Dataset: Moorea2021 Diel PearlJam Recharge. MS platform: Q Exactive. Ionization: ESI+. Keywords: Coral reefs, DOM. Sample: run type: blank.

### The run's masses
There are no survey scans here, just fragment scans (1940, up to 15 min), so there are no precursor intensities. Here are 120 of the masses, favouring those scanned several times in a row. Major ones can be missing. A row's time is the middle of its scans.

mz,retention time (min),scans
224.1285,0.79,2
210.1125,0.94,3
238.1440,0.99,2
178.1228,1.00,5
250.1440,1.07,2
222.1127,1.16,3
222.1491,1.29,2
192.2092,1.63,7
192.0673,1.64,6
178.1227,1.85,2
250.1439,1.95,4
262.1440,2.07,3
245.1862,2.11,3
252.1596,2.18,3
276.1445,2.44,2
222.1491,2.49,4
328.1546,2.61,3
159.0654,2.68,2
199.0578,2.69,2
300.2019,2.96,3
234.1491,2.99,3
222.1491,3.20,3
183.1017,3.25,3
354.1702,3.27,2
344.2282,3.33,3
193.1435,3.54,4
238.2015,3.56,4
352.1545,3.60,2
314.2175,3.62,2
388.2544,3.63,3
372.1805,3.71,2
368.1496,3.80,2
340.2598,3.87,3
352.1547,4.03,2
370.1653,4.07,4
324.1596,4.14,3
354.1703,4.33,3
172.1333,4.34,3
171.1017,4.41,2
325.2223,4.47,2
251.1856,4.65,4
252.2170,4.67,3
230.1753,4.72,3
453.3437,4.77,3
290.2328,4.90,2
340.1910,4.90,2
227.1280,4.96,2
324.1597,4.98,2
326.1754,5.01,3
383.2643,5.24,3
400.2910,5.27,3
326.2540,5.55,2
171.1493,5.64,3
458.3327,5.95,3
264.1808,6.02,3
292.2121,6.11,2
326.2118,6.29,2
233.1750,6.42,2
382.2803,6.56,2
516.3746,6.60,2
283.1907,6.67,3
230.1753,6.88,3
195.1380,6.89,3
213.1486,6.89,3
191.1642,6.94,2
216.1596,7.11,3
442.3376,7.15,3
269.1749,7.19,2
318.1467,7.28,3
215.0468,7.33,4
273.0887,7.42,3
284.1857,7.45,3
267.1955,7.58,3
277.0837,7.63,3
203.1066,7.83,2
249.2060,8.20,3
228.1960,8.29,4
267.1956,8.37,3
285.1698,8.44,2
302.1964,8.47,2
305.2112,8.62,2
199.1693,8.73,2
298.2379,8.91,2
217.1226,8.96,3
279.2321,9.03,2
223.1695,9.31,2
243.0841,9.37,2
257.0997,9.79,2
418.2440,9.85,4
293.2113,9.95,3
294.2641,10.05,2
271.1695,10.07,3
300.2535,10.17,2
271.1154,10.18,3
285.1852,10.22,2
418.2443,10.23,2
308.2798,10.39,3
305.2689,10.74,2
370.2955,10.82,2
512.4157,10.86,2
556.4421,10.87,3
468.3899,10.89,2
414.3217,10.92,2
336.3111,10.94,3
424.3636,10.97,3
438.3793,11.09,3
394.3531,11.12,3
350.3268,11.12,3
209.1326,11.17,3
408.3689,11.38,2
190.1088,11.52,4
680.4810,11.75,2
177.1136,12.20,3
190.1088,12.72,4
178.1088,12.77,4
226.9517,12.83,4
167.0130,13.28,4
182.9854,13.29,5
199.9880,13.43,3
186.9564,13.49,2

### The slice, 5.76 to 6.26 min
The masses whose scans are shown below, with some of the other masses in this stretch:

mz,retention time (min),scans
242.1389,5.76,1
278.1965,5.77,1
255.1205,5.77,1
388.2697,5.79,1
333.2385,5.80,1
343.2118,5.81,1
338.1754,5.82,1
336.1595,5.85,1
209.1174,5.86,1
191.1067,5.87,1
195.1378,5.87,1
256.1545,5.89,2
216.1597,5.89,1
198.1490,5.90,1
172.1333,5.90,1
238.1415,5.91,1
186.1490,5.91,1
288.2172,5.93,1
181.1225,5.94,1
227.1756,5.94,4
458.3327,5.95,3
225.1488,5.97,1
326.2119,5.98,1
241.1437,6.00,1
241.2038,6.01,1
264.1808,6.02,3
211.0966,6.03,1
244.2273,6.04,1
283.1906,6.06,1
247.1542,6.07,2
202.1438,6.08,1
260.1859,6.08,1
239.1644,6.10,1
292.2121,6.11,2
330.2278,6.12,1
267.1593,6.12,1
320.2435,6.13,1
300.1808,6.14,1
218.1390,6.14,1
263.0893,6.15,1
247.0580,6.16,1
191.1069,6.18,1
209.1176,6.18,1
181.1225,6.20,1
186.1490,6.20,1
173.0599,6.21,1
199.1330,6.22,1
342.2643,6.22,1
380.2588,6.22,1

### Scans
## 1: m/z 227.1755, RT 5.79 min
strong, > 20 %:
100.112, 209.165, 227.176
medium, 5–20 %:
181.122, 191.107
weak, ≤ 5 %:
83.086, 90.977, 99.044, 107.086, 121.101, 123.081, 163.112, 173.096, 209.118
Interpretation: Composition C12H23N2O2+; not identified further.
Peak formulas, by exact mass: 100.112 C6H14N+; 181.122 C11H17O2+ (loss of CH6N2); 209.165 C12H21N2O+ (loss of H2O); 227.176 precursor

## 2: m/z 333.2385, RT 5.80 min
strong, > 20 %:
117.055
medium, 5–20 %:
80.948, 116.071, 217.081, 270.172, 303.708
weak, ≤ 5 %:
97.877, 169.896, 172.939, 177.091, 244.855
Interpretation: Tentative composition C16H33N2O5+. Another ion of the same compound would help confirm this.
Peak formulas, by exact mass: 116.071 C5H10NO2+; 117.055 C5H9O3+; 177.091 C11H13O2+

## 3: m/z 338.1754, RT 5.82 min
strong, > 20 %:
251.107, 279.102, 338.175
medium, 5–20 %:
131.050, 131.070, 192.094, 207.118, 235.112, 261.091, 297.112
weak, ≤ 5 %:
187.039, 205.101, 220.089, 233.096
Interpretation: Composition C21H24NO3+; not identified further.
Peak formulas, by exact mass: 131.050 C9H7O+; 131.070 C6H11O3+; 187.039 C11H7O3+; 192.094 C15H12+•; 205.101 C16H13+; 207.118 C16H15+; 233.096 C17H13O+; 235.112 C17H15O+; 251.107 C17H15O2+ (loss of C4H9NO); 261.091 C18H13O2+; 279.102 C18H15O3+ (loss of C3H9N); 338.175 precursor

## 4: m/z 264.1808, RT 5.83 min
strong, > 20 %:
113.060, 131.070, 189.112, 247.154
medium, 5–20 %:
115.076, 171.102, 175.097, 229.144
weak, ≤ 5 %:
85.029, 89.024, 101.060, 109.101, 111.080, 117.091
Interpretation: Likely formula C12H22O5 ([M+NH4]+, ion C12H26NO5+).
Peak formulas, by exact mass: 113.060 C6H9O2+; 115.076 C6H11O2+; 131.070 C6H11O3+; 171.102 C9H15O3+; 175.097 C8H15O4+ (loss of C4H11NO); 189.112 C9H17O4+ (loss of C3H9NO); 229.144 C12H21O4+ (loss of H2O + NH3); 247.154 C12H23O5+ (loss of NH3)

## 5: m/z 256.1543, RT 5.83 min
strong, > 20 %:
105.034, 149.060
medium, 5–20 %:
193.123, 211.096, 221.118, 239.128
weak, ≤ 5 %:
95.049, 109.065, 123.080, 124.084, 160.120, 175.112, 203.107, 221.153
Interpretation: Likely formula C13H18O4 ([M+NH4]+, ion C13H22NO4+). Some main peaks are unassigned, so the spectrum may be mixed.

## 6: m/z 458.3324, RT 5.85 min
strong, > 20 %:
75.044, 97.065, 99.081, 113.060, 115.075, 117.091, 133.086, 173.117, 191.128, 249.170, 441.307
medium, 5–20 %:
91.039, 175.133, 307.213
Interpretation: Likely formula C21H44O9 ([M+NH4]+, ion C21H48NO9+). Likely class: Organooxygen compounds.
Peak formulas, by exact mass: 75.044 C3H7O2+; 91.039 C3H7O3+; 97.065 C6H9O+; 99.081 C6H11O+; 113.060 C6H9O2+; 115.075 C6H11O2+; 117.091 C6H13O2+; 133.086 C6H13O3+; 173.117 C9H17O3+; 175.133 C9H19O3+; 191.128 C9H19O4+; 249.170 C12H25O5+; 441.307 C21H45O9+ (loss of NH3)

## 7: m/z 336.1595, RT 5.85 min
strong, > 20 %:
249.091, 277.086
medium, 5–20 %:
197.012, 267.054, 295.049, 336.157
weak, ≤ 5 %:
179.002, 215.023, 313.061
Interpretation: Tentative composition C21H22NO3+.
Peak formulas, by exact mass: 249.091 C17H13O2+ (loss of C4H9NO); 277.086 C18H13O3+ (loss of C3H9N); 336.157 precursor

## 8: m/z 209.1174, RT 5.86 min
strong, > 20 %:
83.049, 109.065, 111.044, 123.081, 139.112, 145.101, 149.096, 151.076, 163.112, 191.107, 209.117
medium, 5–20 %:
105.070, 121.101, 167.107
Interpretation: Composition C12H17O3+; not identified further.
Peak formulas, by exact mass: 83.049 C5H7O+; 105.070 C8H9+; 109.065 C7H9O+; 111.044 C6H7O2+ (loss of C6H10O); 121.101 C9H13+ (loss of C3H4O3); 123.081 C8H11O+ (loss of C4H6O2); 139.112 C9H15O+ (loss of C3H2O2); 145.101 C11H13+ (loss of CH2O2 + H2O); 149.096 C10H13O+ (loss of C2H4O2); 151.076 C9H11O2+ (loss of C3H6O); 163.112 C11H15O+ (loss of CH2O2); 167.107 C10H15O2+ (loss of C2H2O); 191.107 C12H15O2+ (loss of H2O); 209.117 precursor

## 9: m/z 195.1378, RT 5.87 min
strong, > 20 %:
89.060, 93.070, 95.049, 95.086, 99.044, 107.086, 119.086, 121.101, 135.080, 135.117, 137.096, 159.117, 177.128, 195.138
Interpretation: Composition C12H19O2+; not identified further.
Peak formulas, by exact mass: 93.070 C7H9+; 95.049 C6H7O+; 95.086 C7H11+; 99.044 C5H7O2+ (loss of C7H12); 107.086 C8H11+ (loss of C4H8O2); 119.086 C9H11+ (loss of C3H8O2); 121.101 C9H13+ (loss of C3H6O2); 135.080 C9H11O+ (loss of C3H8O); 135.117 C10H15+ (loss of C2H4O2); 137.096 C9H13O+ (loss of C3H6O); 159.117 C12H15+ (loss of 2 H2O); 177.128 C12H17O+ (loss of H2O); 195.138 precursor

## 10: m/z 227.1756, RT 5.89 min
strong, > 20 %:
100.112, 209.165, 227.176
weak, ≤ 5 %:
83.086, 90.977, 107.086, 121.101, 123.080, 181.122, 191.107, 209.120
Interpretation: Composition C12H23N2O2+; not identified further.
Peak formulas, by exact mass: 83.086 C6H11+; 100.112 C6H14N+; 209.165 C12H21N2O+ (loss of H2O); 227.176 precursor

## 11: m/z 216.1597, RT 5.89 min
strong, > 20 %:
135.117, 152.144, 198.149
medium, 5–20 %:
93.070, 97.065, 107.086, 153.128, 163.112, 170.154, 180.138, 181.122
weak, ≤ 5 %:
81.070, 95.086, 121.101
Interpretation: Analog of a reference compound (CCCC(C)CC(CN)CC(=O)O); mass difference +27.9949, +CO. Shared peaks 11, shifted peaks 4. So [M+H]+ of C11H21NO3. Treat the relationship as a lead only.
Peak formulas, by exact mass: 81.070 C6H9+; 93.070 C7H9+; 95.086 C7H11+; 97.065 C6H9O+; 107.086 C8H11+; 135.117 C10H15+; 152.144 C10H18N+ (loss of CH2O2 + H2O); 153.128 C10H17O+ (loss of CH5NO2); 163.112 C11H15O+ (loss of 2 H2O + NH3); 170.154 C10H20NO+ (loss of CH2O2); 180.138 C11H18NO+ (loss of 2 H2O); 181.122 C11H17O2+ (loss of H2O + NH3); 198.149 C11H20NO2+ (loss of H2O)

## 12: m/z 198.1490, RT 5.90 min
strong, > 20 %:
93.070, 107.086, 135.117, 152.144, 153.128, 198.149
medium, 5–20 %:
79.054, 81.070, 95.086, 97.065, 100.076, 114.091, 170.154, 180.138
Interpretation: Comes out with scan 11, and together they fit one molecule, C11H21NO3, as [M+H]+ there and [M+H-H2O]+ here. So this ion is probably C11H20NO2+.
Peak formulas, by exact mass: 79.054 C6H7+; 81.070 C6H9+; 93.070 C7H9+; 95.086 C7H11+; 97.065 C6H9O+; 100.076 C5H10NO+ (loss of C6H10O); 107.086 C8H11+ (loss of C3H9NO2); 114.091 C6H12NO+ (loss of C5H8O); 135.117 C10H15+ (loss of CH5NO2); 152.144 C10H18N+ (loss of CH2O2); 153.128 C10H17O+ (loss of CH3NO); 170.154 C10H20NO+ (loss of CO); 180.138 C11H18NO+ (loss of H2O); 198.149 precursor

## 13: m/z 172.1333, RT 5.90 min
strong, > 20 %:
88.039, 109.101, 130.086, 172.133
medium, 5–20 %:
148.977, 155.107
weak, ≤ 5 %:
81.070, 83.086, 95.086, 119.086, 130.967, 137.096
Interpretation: Composition C9H18NO2+; not identified further.
Peak formulas, by exact mass: 88.039 C3H6NO2+ (loss of C6H12); 109.101 C8H13+ (loss of CH5NO2); 119.086 C9H11+ (loss of 2 H2O + NH3); 130.086 C6H12NO2+ (loss of C3H6); 155.107 C9H15O2+ (loss of NH3); 172.133 precursor

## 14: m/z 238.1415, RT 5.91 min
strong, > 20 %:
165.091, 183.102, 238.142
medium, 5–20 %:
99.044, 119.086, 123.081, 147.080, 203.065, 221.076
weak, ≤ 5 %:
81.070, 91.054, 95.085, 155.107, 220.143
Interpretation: Appears at about the same time as scan 11, and the two masses fit one molecule, C11H21NO3, as [M+H]+ there and [M+Na]+ here. That would make the ion C11H21NNaO3+.
Peak formulas, by exact mass: 95.085 C7H11+; 99.044 C5H7O2+; 119.086 C9H11+; 123.081 C8H11O+; 147.080 C10H11O+; 155.107 C9H15O2+ (loss of C2H6NNaO); 165.091 C10H13O2+; 183.102 C10H15O3+; 238.142 precursor

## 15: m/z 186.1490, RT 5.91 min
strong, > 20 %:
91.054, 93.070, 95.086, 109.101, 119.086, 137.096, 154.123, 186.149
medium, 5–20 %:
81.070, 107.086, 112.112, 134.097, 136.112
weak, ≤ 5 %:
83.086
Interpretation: Composition C10H20NO2+; not identified further.
Peak formulas, by exact mass: 81.070 C6H9+; 83.086 C6H11+; 91.054 C7H7+; 93.070 C7H9+; 95.086 C7H11+ (loss of C3H9NO2); 107.086 C8H11+; 109.101 C8H13+ (loss of C2H7NO2); 112.112 C7H14N+ (loss of C3H6O2); 119.086 C9H11+; 134.097 C9H12N+; 136.112 C9H14N+; 137.096 C9H13O+; 154.123 C9H16NO+ (loss of CH4O); 186.149 precursor

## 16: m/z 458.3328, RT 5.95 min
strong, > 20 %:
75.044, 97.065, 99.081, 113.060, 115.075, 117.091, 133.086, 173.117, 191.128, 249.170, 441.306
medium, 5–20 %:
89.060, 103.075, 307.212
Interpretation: Likely formula C21H44O9 ([M+NH4]+, ion C21H48NO9+). Likely class: Organooxygen compounds.
Peak formulas, by exact mass: 75.044 C3H7O2+; 89.060 C4H9O2+; 97.065 C6H9O+; 99.081 C6H11O+; 103.075 C5H11O2+; 113.060 C6H9O2+; 115.075 C6H11O2+; 117.091 C6H13O2+; 133.086 C6H13O3+; 173.117 C9H17O3+; 191.128 C9H19O4+; 249.170 C12H25O5+; 441.306 C21H45O9+ (loss of NH3)

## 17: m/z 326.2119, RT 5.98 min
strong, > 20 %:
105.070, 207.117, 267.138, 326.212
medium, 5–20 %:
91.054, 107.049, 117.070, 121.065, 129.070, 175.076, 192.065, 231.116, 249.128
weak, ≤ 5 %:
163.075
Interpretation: Composition C21H28NO2+; not identified further.
Peak formulas, by exact mass: 91.054 C7H7+; 105.070 C8H9+; 107.049 C7H7O+; 117.070 C9H9+; 121.065 C8H9O+; 129.070 C10H9+; 163.075 C10H11O2+; 175.076 C11H11O2+; 207.117 C16H15+; 231.116 C18H15+; 249.128 C18H17O+; 267.138 C18H19O2+ (loss of C3H9N); 326.212 precursor

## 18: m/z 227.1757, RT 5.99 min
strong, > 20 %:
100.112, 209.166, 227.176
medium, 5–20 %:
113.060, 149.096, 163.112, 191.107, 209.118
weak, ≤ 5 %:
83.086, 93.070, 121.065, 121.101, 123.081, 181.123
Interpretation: Composition C12H23N2O2+; not identified further.
Peak formulas, by exact mass: 100.112 C6H14N+; 113.060 C6H9O2+; 121.101 C9H13+; 123.081 C8H11O+; 149.096 C10H13O+; 163.112 C11H15O+; 209.166 C12H21N2O+ (loss of H2O); 227.176 precursor

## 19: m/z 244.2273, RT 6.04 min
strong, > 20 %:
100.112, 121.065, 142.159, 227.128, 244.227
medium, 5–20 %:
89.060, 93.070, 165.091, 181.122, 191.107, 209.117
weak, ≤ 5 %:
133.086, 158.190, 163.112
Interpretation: Likely formula C14H29NO2 ([M+H]+, ion C14H30NO2+).
Peak formulas, by exact mass: 93.070 C7H9+; 100.112 C6H14N+; 142.159 C9H20N+; 158.190 C10H24N+ (loss of C4H6O2); 244.227 precursor

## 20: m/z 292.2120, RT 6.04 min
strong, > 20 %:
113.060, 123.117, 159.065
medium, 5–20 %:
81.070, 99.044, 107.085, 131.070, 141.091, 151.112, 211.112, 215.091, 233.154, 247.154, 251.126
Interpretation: Tentative composition C14H30NO5+.
Peak formulas, by exact mass: 81.070 C6H9+; 99.044 C5H7O2+; 107.085 C8H11+; 113.060 C6H9O2+; 123.117 C9H15+; 131.070 C6H11O3+; 141.091 C8H13O2+; 151.112 C10H15O+; 159.065 C7H11O4+; 247.154 C12H23O5+ (loss of C2H7N)

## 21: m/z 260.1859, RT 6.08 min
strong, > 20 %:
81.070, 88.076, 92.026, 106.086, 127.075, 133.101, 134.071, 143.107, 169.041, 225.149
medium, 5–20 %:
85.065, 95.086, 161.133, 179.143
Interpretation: Tentative composition C13H26NO4+.
Peak formulas, by exact mass: 81.070 C6H9+; 85.065 C5H9O+; 88.076 C4H10NO+; 92.026 C6H4O+•; 95.086 C7H11+; 106.086 C4H12NO2+; 127.075 C7H11O2+; 133.101 C10H13+; 143.107 C8H15O2+; 161.133 C12H17+; 179.143 C12H19O+; 225.149 C13H21O3+ (loss of H2O + NH3)

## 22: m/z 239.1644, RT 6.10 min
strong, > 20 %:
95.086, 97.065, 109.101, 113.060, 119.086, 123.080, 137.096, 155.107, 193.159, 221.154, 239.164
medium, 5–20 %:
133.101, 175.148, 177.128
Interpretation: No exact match. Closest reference: 5-(6-Methyl-6-hydroxyheptyl)furan-2(5H)-one, CC(C)(O)CCCCCC1C=CC(=O)O1 ([M+H-H2O]+ 195.1380), shifted by +44.0262 (+C2H4O). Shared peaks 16, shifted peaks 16. That gives C14H23O3+. The formula is firmer than the structure.
Peak formulas, by exact mass: 95.086 C7H11+; 97.065 C6H9O+; 109.101 C8H13+; 113.060 C6H9O2+; 119.086 C9H11+; 123.080 C8H11O+; 133.101 C10H13+; 137.096 C9H13O+; 155.107 C9H15O2+ (loss of C5H8O); 177.128 C12H17O+ (loss of C2H6O2); 193.159 C13H21O+ (loss of CH2O2); 221.154 C14H21O2+ (loss of H2O); 239.164 precursor

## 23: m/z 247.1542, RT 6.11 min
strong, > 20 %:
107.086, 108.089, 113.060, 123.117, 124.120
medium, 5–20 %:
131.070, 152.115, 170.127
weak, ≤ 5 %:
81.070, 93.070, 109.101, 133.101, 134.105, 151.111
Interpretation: This mass peaks at the same time as that of scan 4, and together they fit one molecule, C12H22O5, as [M+NH4]+ there and [M+H]+ here. That would make the ion C12H23O5+.
Peak formulas, by exact mass: 81.070 C6H9+; 107.086 C8H11+; 109.101 C8H13+; 113.060 C6H9O2+; 123.117 C9H15+; 131.070 C6H11O3+; 133.101 C10H13+; 151.111 C10H15O+

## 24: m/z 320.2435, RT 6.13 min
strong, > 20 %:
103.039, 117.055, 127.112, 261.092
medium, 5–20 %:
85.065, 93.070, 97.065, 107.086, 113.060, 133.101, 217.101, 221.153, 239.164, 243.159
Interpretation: Tentative composition C16H34NO5+. Another ion of the same compound would help confirm this.
Peak formulas, by exact mass: 85.065 C5H9O+; 93.070 C7H9+; 97.065 C6H9O+; 103.039 C4H7O3+; 107.086 C8H11+; 113.060 C6H9O2+; 117.055 C5H9O3+; 127.112 C8H15O+; 133.101 C10H13+; 221.153 C14H21O2+; 239.164 C14H23O3+; 243.159 C13H23O4+

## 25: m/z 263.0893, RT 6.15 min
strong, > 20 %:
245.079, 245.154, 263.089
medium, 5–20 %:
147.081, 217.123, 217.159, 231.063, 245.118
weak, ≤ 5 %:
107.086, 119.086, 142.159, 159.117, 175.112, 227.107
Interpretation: Tentative composition C12H16NaO5+.

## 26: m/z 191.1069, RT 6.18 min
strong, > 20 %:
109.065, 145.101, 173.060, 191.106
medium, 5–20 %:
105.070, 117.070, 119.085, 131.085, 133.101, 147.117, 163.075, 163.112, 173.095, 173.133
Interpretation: Composition C12H15O2+; not identified further.
Peak formulas, by exact mass: 105.070 C8H9+ (loss of C4H6O2); 109.065 C7H9O+ (loss of C5H6O); 117.070 C9H9+ (loss of C3H6O2); 119.085 C9H11+ (loss of C3H4O2); 131.085 C10H11+ (loss of C2H4O2); 133.101 C10H13+ (loss of C2H2O2); 145.101 C11H13+ (loss of CH2O2); 147.117 C11H15+ (loss of CO2); 163.075 C10H11O2+ (loss of C2H4); 163.112 C11H15O+ (loss of CO); 173.095 C12H13O+ (loss of H2O); 191.106 precursor

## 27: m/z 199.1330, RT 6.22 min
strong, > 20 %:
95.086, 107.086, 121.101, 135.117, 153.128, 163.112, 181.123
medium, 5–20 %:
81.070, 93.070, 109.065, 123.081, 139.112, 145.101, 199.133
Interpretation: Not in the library, but it fragments like Loliolide (CC1(C)CC(O)CC2(C)OC(=O)C=C12) offset by +2.0157 = +H2. (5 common, 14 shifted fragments) Ion C11H19O3+, neutral C11H18O3. The formula is firmer than the structure.
Peak formulas, by exact mass: 81.070 C6H9+; 93.070 C7H9+; 95.086 C7H11+; 107.086 C8H11+ (loss of C3H8O3); 109.065 C7H9O+ (loss of C4H10O2); 121.101 C9H13+ (loss of C2H6O3); 123.081 C8H11O+ (loss of C3H8O2); 135.117 C10H15+ (loss of CH2O2 + H2O); 139.112 C9H15O+ (loss of C2H4O2); 145.101 C11H13+ (loss of 3 H2O); 153.128 C10H17O+ (loss of CH2O2); 163.112 C11H15O+ (loss of 2 H2O); 181.123 C11H17O2+ (loss of H2O); 199.133 precursor

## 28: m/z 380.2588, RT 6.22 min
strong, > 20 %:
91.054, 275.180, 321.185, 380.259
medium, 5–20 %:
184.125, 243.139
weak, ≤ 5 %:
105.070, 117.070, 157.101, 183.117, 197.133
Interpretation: Tentative composition C25H34NO2+.
Peak formulas, by exact mass: 91.054 C7H7+; 183.117 C14H15+; 243.139 C16H19O2+; 275.180 C21H23+; 321.185 C22H25O2+ (loss of C3H9N); 380.259 precursor

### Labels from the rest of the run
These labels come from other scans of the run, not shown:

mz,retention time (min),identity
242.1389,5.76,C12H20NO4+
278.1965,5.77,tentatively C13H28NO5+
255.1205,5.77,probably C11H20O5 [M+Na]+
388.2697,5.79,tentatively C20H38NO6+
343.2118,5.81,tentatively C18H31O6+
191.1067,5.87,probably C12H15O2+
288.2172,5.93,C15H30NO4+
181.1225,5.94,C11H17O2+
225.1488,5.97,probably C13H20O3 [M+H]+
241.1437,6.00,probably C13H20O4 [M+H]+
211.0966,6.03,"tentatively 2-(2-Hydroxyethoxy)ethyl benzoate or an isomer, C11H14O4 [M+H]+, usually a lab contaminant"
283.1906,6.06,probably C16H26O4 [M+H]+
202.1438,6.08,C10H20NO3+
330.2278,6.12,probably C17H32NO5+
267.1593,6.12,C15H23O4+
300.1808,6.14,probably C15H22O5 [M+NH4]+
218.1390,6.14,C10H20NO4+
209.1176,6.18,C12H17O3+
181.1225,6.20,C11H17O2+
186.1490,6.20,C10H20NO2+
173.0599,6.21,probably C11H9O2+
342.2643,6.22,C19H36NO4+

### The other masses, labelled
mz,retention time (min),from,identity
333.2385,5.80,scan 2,tentatively C16H33N2O5+
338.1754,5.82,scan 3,C21H24NO3+
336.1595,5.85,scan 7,tentatively C21H22NO3+
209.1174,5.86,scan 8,C12H17O3+
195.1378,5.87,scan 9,C12H19O2+
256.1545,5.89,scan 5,probably C13H18O4 [M+NH4]+ (the spectrum may be mixed)
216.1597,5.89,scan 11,probably C11H21NO3 [M+H]+
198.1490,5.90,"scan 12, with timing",probably [M+H-H2O]+ of the molecule that gives 216.1597 (C11H21NO3)
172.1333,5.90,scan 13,C9H18NO2+
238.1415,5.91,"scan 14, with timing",probably [M+Na]+ of the molecule that gives 216.1597 (C11H21NO3)
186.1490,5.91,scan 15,C10H20NO2+
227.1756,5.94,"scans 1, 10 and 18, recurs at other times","C12H23N2O2+ (perhaps background, or a peak's tail)"
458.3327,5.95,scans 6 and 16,probably C21H44O9 [M+NH4]+
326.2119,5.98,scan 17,C21H28NO2+
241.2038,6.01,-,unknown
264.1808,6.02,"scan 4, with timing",probably [M+NH4]+ of the molecule that gives 247.1542 (C12H22O5)
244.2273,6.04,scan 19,probably C14H29NO2 [M+H]+
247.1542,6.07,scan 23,probably C12H22O5 [M+H]+
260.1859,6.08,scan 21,tentatively C13H26NO4+
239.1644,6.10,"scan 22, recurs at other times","C14H23O3+ (perhaps background, or a peak's tail)"
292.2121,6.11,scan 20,tentatively C14H30NO5+
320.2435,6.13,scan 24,tentatively C16H34NO5+
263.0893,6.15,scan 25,tentatively C12H16NaO5+
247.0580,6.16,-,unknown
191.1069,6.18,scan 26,C12H15O2+
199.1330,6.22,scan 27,C11H19O3+
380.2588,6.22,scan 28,tentatively C25H34NO2+

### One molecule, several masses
- At 5.89 min, 3 masses probably come from one molecule, C11H21NO3: 216.1597 [M+H]+, 238.1415 [M+Na]+ and 198.1490 [M+H-H2O]+.
- At 6.07 min, 2 masses probably come from one molecule, C12H22O5: 247.1542 [M+H]+ and 264.1808 [M+NH4]+.